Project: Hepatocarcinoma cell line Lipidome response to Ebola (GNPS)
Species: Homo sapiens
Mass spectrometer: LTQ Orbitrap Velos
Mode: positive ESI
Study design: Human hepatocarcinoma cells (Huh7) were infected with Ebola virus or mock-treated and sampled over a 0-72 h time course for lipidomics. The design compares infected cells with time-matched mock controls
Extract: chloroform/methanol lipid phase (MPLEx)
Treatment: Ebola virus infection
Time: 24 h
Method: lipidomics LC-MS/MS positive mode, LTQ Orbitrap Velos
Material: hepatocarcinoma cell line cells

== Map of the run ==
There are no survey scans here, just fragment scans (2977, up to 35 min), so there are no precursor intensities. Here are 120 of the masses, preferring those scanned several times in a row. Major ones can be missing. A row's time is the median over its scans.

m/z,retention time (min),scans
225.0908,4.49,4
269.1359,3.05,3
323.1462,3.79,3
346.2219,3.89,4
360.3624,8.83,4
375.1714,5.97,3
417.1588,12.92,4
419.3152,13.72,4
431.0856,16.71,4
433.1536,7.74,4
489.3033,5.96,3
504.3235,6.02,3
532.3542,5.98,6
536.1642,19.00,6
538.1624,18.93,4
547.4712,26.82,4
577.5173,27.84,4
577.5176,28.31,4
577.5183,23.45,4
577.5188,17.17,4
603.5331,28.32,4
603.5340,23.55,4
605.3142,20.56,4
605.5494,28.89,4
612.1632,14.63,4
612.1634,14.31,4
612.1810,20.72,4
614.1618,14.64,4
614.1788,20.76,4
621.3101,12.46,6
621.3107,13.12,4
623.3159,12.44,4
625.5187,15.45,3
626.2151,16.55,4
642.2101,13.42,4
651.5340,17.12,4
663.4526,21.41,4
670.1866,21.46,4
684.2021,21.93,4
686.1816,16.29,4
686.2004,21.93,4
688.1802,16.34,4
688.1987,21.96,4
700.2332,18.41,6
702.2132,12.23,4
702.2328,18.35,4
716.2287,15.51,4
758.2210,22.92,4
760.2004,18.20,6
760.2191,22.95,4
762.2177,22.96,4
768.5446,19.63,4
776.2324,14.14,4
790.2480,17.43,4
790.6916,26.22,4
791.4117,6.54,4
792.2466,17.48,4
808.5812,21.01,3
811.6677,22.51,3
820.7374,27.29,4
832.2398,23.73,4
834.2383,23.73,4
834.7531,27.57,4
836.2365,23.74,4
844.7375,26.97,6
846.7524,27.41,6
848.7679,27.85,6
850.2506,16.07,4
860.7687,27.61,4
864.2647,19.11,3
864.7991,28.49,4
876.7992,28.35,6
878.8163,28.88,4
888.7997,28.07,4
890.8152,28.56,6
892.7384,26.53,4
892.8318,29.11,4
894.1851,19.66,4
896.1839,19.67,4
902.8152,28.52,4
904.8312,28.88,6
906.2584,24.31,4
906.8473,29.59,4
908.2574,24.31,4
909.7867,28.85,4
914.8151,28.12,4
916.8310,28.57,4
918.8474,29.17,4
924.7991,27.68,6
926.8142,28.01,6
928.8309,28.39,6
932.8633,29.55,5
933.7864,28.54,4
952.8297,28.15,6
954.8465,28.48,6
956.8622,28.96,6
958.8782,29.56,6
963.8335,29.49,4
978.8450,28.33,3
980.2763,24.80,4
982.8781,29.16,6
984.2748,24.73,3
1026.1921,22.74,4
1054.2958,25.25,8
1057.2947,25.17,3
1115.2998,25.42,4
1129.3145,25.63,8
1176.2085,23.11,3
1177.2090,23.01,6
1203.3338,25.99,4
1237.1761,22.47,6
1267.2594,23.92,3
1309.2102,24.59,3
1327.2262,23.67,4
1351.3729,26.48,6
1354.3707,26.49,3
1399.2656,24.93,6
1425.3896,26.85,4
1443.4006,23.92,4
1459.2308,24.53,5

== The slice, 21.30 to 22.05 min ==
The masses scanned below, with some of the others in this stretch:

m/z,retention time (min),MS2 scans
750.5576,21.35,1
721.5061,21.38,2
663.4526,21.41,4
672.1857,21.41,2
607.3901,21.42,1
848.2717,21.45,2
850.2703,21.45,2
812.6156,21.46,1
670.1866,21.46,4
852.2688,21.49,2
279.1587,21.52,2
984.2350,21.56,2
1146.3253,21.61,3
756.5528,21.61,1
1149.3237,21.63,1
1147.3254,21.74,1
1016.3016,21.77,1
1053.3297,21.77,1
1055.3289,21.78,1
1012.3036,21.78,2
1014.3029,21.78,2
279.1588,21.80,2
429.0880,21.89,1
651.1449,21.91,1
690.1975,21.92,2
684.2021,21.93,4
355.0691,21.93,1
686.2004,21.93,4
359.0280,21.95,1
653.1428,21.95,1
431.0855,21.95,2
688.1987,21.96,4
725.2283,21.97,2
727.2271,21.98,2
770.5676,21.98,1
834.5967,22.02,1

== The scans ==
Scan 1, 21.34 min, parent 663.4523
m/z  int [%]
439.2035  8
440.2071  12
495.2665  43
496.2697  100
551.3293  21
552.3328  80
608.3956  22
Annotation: [M+H]+ of C42H63O4P, probably Tris(2,4-di-tert-butylphenyl)phosphate, CC(C)(C)c1ccc(OP(=O)(Oc2ccc(C(C)(C)C)cc2C(C)(C)C)Oc2ccc(C(C)(C)C)cc2C(C)(C)C)c(C(C)(C)C)c1.

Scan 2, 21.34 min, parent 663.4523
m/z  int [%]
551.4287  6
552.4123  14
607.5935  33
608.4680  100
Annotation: Composition C42H64O4P+; not identified further. A better scan would help confirm this. Some main peaks are unassigned, so the spectrum may be mixed.

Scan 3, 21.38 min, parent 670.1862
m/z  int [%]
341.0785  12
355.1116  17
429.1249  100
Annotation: Likely siloxane background ion. A better scan would help confirm this. Estimated probability 0.93.

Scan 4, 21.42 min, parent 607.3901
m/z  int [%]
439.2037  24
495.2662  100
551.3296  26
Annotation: Likely formula C38H55O4P ([M+H]+, ion C38H56O4P+). Estimated probability 0.88. Likely class: Organic phosphoric acids and derivatives.
Candidates for C38H55O4P [M+H]+, with the chance of each: CC(C)(C)c1ccc(OP(=O)(Oc2ccc(C(C)(C)C)cc2C(C)(C)C)Oc2ccc(C(C)(C)C)cc2C(C)(C)C)cc1 (in silico): 0.16; (2-tert-butylphenyl) bis(2,4-ditert-butylphenyl) phosphate, CC(C)(C)c1ccc(OP(=O)(Oc2ccccc2C(C)(C)C)Oc2ccc(C(C)(C)C)cc2C(C)(C)C)c(C(C)(C)C)c1: 0.04; none of these: 0.80
Fragment ions: 439.2037 C26H32O4P+; 495.2662 C30H40O4P+; 551.3296 C34H48O4P+

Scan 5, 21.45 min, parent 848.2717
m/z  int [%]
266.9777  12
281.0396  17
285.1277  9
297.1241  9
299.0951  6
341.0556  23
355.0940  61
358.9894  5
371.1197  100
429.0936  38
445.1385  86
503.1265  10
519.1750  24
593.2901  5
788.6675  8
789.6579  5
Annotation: Likely siloxane background ion. A better scan would help confirm this. Estimated probability 0.93.

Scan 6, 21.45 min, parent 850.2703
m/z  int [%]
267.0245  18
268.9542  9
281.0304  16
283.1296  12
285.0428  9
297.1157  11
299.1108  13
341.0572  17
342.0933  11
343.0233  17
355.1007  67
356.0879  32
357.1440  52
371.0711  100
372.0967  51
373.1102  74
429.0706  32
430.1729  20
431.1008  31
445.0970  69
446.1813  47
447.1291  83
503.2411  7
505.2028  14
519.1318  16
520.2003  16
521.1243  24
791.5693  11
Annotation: Likely siloxane background ion. A better scan would help confirm this. Estimated probability 0.93.

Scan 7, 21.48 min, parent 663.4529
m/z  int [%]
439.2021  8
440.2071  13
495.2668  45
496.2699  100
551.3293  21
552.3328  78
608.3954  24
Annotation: [M+H]+ of C42H63O4P, probably Tris(2,4-di-tert-butylphenyl)phosphate, CC(C)(C)c1ccc(OP(=O)(Oc2ccc(C(C)(C)C)cc2C(C)(C)C)Oc2ccc(C(C)(C)C)cc2C(C)(C)C)c(C(C)(C)C)c1.

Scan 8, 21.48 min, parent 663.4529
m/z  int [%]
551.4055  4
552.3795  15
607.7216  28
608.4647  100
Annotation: Composition C42H64O4P+; not identified further. A better scan would help confirm this. Some main peaks are unassigned, so the spectrum may be mixed.

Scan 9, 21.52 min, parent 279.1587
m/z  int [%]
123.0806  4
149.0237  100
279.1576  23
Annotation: [M+H]+ of C16H22O4; a weak lead is Dibutyl phthalate, CCCCOC(=O)c1ccccc1C(=O)OCCCC or something close to it. Estimated probability 0.51. Likely class: Benzene and substituted derivatives.
Fragment ions: 123.0806 C8H11O+; 149.0237 C8H5O3+; 279.1576 precursor

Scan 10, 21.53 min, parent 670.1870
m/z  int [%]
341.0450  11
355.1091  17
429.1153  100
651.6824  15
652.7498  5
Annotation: Likely siloxane background ion. A better scan would help confirm this. Estimated probability 0.93.

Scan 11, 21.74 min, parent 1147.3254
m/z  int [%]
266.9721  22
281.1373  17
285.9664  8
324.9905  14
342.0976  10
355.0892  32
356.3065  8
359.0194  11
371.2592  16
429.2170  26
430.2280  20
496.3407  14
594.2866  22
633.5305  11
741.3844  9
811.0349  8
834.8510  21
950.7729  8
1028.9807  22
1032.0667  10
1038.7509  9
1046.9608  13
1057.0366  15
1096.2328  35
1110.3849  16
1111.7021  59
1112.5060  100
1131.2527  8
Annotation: Ion formula probably C54H60NaO26+. Some main peaks are unassigned, so the spectrum may be mixed.

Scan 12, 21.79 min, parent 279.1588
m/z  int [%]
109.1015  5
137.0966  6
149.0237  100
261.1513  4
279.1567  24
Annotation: [M+H]+ of C16H22O4; a weak lead is Dibutyl phthalate, CCCCOC(=O)c1ccccc1C(=O)OCCCC or something close to it. Estimated probability 0.51. Likely class: Benzene and substituted derivatives.
Fragment ions: 109.1015 C8H13+; 137.0966 C9H13O+; 149.0237 C8H5O3+; 279.1567 precursor

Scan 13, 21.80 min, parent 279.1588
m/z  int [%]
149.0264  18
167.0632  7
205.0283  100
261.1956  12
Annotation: Composition C16H23O4+; not identified further. A better scan would help confirm this. Some main peaks are unassigned, so the spectrum may be mixed.

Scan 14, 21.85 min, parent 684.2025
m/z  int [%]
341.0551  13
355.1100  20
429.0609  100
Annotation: Likely siloxane background ion. A better scan would help confirm this. Estimated probability 0.93.

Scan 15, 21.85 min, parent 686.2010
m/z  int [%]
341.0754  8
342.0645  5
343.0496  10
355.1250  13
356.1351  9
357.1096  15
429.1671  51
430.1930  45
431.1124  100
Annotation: Likely siloxane background ion. A better scan would help confirm this. Estimated probability 0.93.

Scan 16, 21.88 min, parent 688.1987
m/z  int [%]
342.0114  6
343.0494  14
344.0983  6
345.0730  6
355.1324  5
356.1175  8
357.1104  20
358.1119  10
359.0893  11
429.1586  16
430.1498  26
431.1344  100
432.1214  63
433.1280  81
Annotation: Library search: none. Formula candidates: C34H35NNaO13+ 0.13.

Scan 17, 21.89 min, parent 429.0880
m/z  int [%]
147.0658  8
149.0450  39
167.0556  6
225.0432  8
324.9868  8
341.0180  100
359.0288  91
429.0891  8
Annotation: Likely siloxane background ion. Estimated probability 0.95.

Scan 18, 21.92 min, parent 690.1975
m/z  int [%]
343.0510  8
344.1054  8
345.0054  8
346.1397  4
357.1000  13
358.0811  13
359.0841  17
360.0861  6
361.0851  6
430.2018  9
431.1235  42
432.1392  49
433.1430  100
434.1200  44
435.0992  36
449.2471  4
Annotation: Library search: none. Formula candidates: C27H36N3O18+ 0.08.

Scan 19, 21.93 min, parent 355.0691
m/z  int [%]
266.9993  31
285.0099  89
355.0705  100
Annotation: Likely siloxane background ion. Estimated probability 0.95.

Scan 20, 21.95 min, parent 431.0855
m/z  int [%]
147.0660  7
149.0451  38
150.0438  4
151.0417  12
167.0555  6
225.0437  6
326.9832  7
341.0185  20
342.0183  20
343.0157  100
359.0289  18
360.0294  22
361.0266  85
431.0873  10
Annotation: Likely metal adduct ion. Estimated probability 0.54.

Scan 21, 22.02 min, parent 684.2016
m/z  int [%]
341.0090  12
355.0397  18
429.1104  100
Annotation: Likely siloxane background ion. A better scan would help confirm this. Estimated probability 0.93.

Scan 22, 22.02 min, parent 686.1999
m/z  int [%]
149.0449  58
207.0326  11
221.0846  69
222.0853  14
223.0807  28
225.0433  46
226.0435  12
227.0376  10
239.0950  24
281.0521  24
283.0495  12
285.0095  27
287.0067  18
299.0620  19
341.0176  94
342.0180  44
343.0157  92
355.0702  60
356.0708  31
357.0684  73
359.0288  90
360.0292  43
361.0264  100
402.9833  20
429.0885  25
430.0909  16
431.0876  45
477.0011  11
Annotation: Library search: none. No formula scored well. Fragments with one fitting formula: 149.0449 C5H9O5+.

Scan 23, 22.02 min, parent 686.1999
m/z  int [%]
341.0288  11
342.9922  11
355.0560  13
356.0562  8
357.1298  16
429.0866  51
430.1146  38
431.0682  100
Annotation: Likely siloxane background ion. A better scan would help confirm this. Estimated probability 0.93.

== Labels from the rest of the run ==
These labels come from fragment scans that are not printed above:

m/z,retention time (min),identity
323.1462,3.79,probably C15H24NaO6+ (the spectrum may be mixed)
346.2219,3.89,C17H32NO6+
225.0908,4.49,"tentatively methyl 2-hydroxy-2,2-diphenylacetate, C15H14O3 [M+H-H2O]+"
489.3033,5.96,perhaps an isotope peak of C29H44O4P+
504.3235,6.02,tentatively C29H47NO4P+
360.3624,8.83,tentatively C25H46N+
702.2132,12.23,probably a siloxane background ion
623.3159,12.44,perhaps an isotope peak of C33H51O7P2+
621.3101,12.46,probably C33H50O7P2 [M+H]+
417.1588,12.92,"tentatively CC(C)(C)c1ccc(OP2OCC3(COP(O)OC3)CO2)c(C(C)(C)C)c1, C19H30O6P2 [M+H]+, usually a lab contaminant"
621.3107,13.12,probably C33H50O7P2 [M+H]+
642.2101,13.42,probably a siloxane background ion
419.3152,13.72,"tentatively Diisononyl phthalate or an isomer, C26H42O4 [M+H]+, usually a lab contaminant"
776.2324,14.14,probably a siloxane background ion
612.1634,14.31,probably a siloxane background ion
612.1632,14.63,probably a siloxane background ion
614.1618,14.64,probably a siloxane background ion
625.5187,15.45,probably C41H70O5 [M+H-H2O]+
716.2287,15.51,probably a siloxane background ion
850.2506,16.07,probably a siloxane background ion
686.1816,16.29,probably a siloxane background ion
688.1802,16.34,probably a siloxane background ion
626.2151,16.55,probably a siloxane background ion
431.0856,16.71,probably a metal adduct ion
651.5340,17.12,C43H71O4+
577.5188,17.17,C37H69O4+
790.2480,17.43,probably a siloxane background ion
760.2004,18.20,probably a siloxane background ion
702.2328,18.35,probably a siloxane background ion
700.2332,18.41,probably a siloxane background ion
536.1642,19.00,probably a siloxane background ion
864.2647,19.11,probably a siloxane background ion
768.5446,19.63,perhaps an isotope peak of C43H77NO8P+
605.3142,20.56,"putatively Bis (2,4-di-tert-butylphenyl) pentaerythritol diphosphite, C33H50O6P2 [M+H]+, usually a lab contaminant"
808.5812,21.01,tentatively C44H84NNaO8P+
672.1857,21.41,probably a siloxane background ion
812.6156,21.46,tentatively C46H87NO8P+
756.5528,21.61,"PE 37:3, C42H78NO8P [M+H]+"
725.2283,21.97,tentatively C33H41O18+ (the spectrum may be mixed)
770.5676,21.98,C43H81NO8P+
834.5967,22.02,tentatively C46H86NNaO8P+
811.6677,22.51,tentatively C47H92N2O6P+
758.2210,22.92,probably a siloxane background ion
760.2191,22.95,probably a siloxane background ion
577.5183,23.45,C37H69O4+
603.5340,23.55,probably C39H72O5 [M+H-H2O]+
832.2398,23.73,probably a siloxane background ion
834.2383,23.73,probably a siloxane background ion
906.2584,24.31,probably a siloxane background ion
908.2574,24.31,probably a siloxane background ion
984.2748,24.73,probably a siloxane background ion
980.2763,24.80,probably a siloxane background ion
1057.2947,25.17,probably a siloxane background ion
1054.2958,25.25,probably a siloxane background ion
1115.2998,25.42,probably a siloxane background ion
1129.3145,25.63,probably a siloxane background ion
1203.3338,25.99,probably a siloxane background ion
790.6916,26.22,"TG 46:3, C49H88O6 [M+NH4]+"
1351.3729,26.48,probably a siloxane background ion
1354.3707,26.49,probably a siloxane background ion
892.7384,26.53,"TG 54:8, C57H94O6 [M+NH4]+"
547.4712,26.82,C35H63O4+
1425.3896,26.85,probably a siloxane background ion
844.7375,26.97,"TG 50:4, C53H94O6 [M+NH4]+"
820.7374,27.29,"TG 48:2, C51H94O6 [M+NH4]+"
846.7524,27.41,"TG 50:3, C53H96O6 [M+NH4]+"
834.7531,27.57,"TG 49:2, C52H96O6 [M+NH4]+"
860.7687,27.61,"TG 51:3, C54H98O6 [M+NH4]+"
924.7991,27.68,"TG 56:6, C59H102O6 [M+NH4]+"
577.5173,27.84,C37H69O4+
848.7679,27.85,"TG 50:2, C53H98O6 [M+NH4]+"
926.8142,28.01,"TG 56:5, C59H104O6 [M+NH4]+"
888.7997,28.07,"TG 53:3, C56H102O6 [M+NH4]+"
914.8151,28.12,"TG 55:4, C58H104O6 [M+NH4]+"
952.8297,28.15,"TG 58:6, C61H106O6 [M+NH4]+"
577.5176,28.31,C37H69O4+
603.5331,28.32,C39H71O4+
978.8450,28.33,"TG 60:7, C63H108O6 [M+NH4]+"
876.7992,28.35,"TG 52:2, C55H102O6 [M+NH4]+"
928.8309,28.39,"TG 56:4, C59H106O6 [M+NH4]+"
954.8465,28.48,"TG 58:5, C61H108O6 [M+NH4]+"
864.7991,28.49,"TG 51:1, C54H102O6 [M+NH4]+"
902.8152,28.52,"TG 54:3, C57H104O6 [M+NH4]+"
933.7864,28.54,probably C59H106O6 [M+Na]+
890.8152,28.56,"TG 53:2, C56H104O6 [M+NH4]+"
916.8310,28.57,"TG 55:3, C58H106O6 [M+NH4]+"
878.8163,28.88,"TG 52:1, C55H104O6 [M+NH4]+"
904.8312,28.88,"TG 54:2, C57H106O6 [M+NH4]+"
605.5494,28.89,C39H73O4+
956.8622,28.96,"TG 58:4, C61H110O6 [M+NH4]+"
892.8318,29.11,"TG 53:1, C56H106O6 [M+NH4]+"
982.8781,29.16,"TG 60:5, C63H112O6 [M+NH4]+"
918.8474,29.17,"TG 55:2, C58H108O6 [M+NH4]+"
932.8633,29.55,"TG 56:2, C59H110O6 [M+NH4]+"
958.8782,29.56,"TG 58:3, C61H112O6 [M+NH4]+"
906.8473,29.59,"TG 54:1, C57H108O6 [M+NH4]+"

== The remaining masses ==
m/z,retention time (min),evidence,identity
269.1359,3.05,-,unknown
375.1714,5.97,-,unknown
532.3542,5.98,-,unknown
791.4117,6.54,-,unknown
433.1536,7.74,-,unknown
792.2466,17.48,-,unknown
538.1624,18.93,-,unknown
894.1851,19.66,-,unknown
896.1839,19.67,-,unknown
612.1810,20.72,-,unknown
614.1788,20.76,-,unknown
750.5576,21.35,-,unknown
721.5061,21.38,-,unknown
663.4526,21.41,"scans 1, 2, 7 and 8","likely Tris(2,4-di-tert-butylphenyl)phosphate, C42H63O4P [M+H]+, usually a lab contaminant"
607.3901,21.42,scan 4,probably C38H55O4P [M+H]+
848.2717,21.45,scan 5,probably a siloxane background ion
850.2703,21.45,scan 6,probably a siloxane background ion
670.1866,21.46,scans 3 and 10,probably a siloxane background ion
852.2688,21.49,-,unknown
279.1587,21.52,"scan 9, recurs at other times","tentatively Dibutyl phthalate or an isomer, C16H22O4 [M+H]+, usually a lab contaminant (perhaps background, or a peak's tail)"
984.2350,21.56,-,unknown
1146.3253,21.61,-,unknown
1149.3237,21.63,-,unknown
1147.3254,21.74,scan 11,tentatively C54H60NaO26+ (the spectrum may be mixed)
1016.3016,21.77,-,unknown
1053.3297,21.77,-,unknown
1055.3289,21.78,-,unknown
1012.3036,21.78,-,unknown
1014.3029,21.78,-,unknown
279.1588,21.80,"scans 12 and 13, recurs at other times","tentatively Dibutyl phthalate or an isomer, C16H22O4 [M+H]+, usually a lab contaminant (perhaps background, or a peak's tail)"
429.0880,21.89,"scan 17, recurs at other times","probably a siloxane background ion (perhaps background, or a peak's tail)"
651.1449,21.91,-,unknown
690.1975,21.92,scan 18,unknown
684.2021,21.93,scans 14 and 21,probably a siloxane background ion
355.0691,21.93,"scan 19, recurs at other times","probably a siloxane background ion (perhaps background, or a peak's tail)"
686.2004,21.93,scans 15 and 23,probably a siloxane background ion
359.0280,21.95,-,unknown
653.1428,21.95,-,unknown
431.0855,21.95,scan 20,probably a metal adduct ion
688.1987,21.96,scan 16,unknown
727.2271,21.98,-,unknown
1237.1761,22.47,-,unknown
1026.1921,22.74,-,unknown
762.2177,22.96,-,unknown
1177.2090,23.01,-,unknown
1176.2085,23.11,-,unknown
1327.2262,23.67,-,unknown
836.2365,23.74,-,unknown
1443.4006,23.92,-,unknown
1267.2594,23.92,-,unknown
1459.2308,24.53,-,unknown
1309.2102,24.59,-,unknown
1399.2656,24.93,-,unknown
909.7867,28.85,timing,probably [M+Na]+ of the molecule that gives 904.8312 (TG 54:2)
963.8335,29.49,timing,probably [M+Na]+ of the molecule that gives 958.8782 (TG 58:3)

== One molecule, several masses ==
- At 28.88 min, 2 masses probably come from one molecule, TG 54:2 (C57H106O6): 904.8312 [M+NH4]+ and 909.7867 [M+Na]+.
- At 29.56 min, 2 masses probably come from one molecule, TG 58:3 (C61H112O6): 958.8782 [M+NH4]+ and 963.8335 [M+Na]+.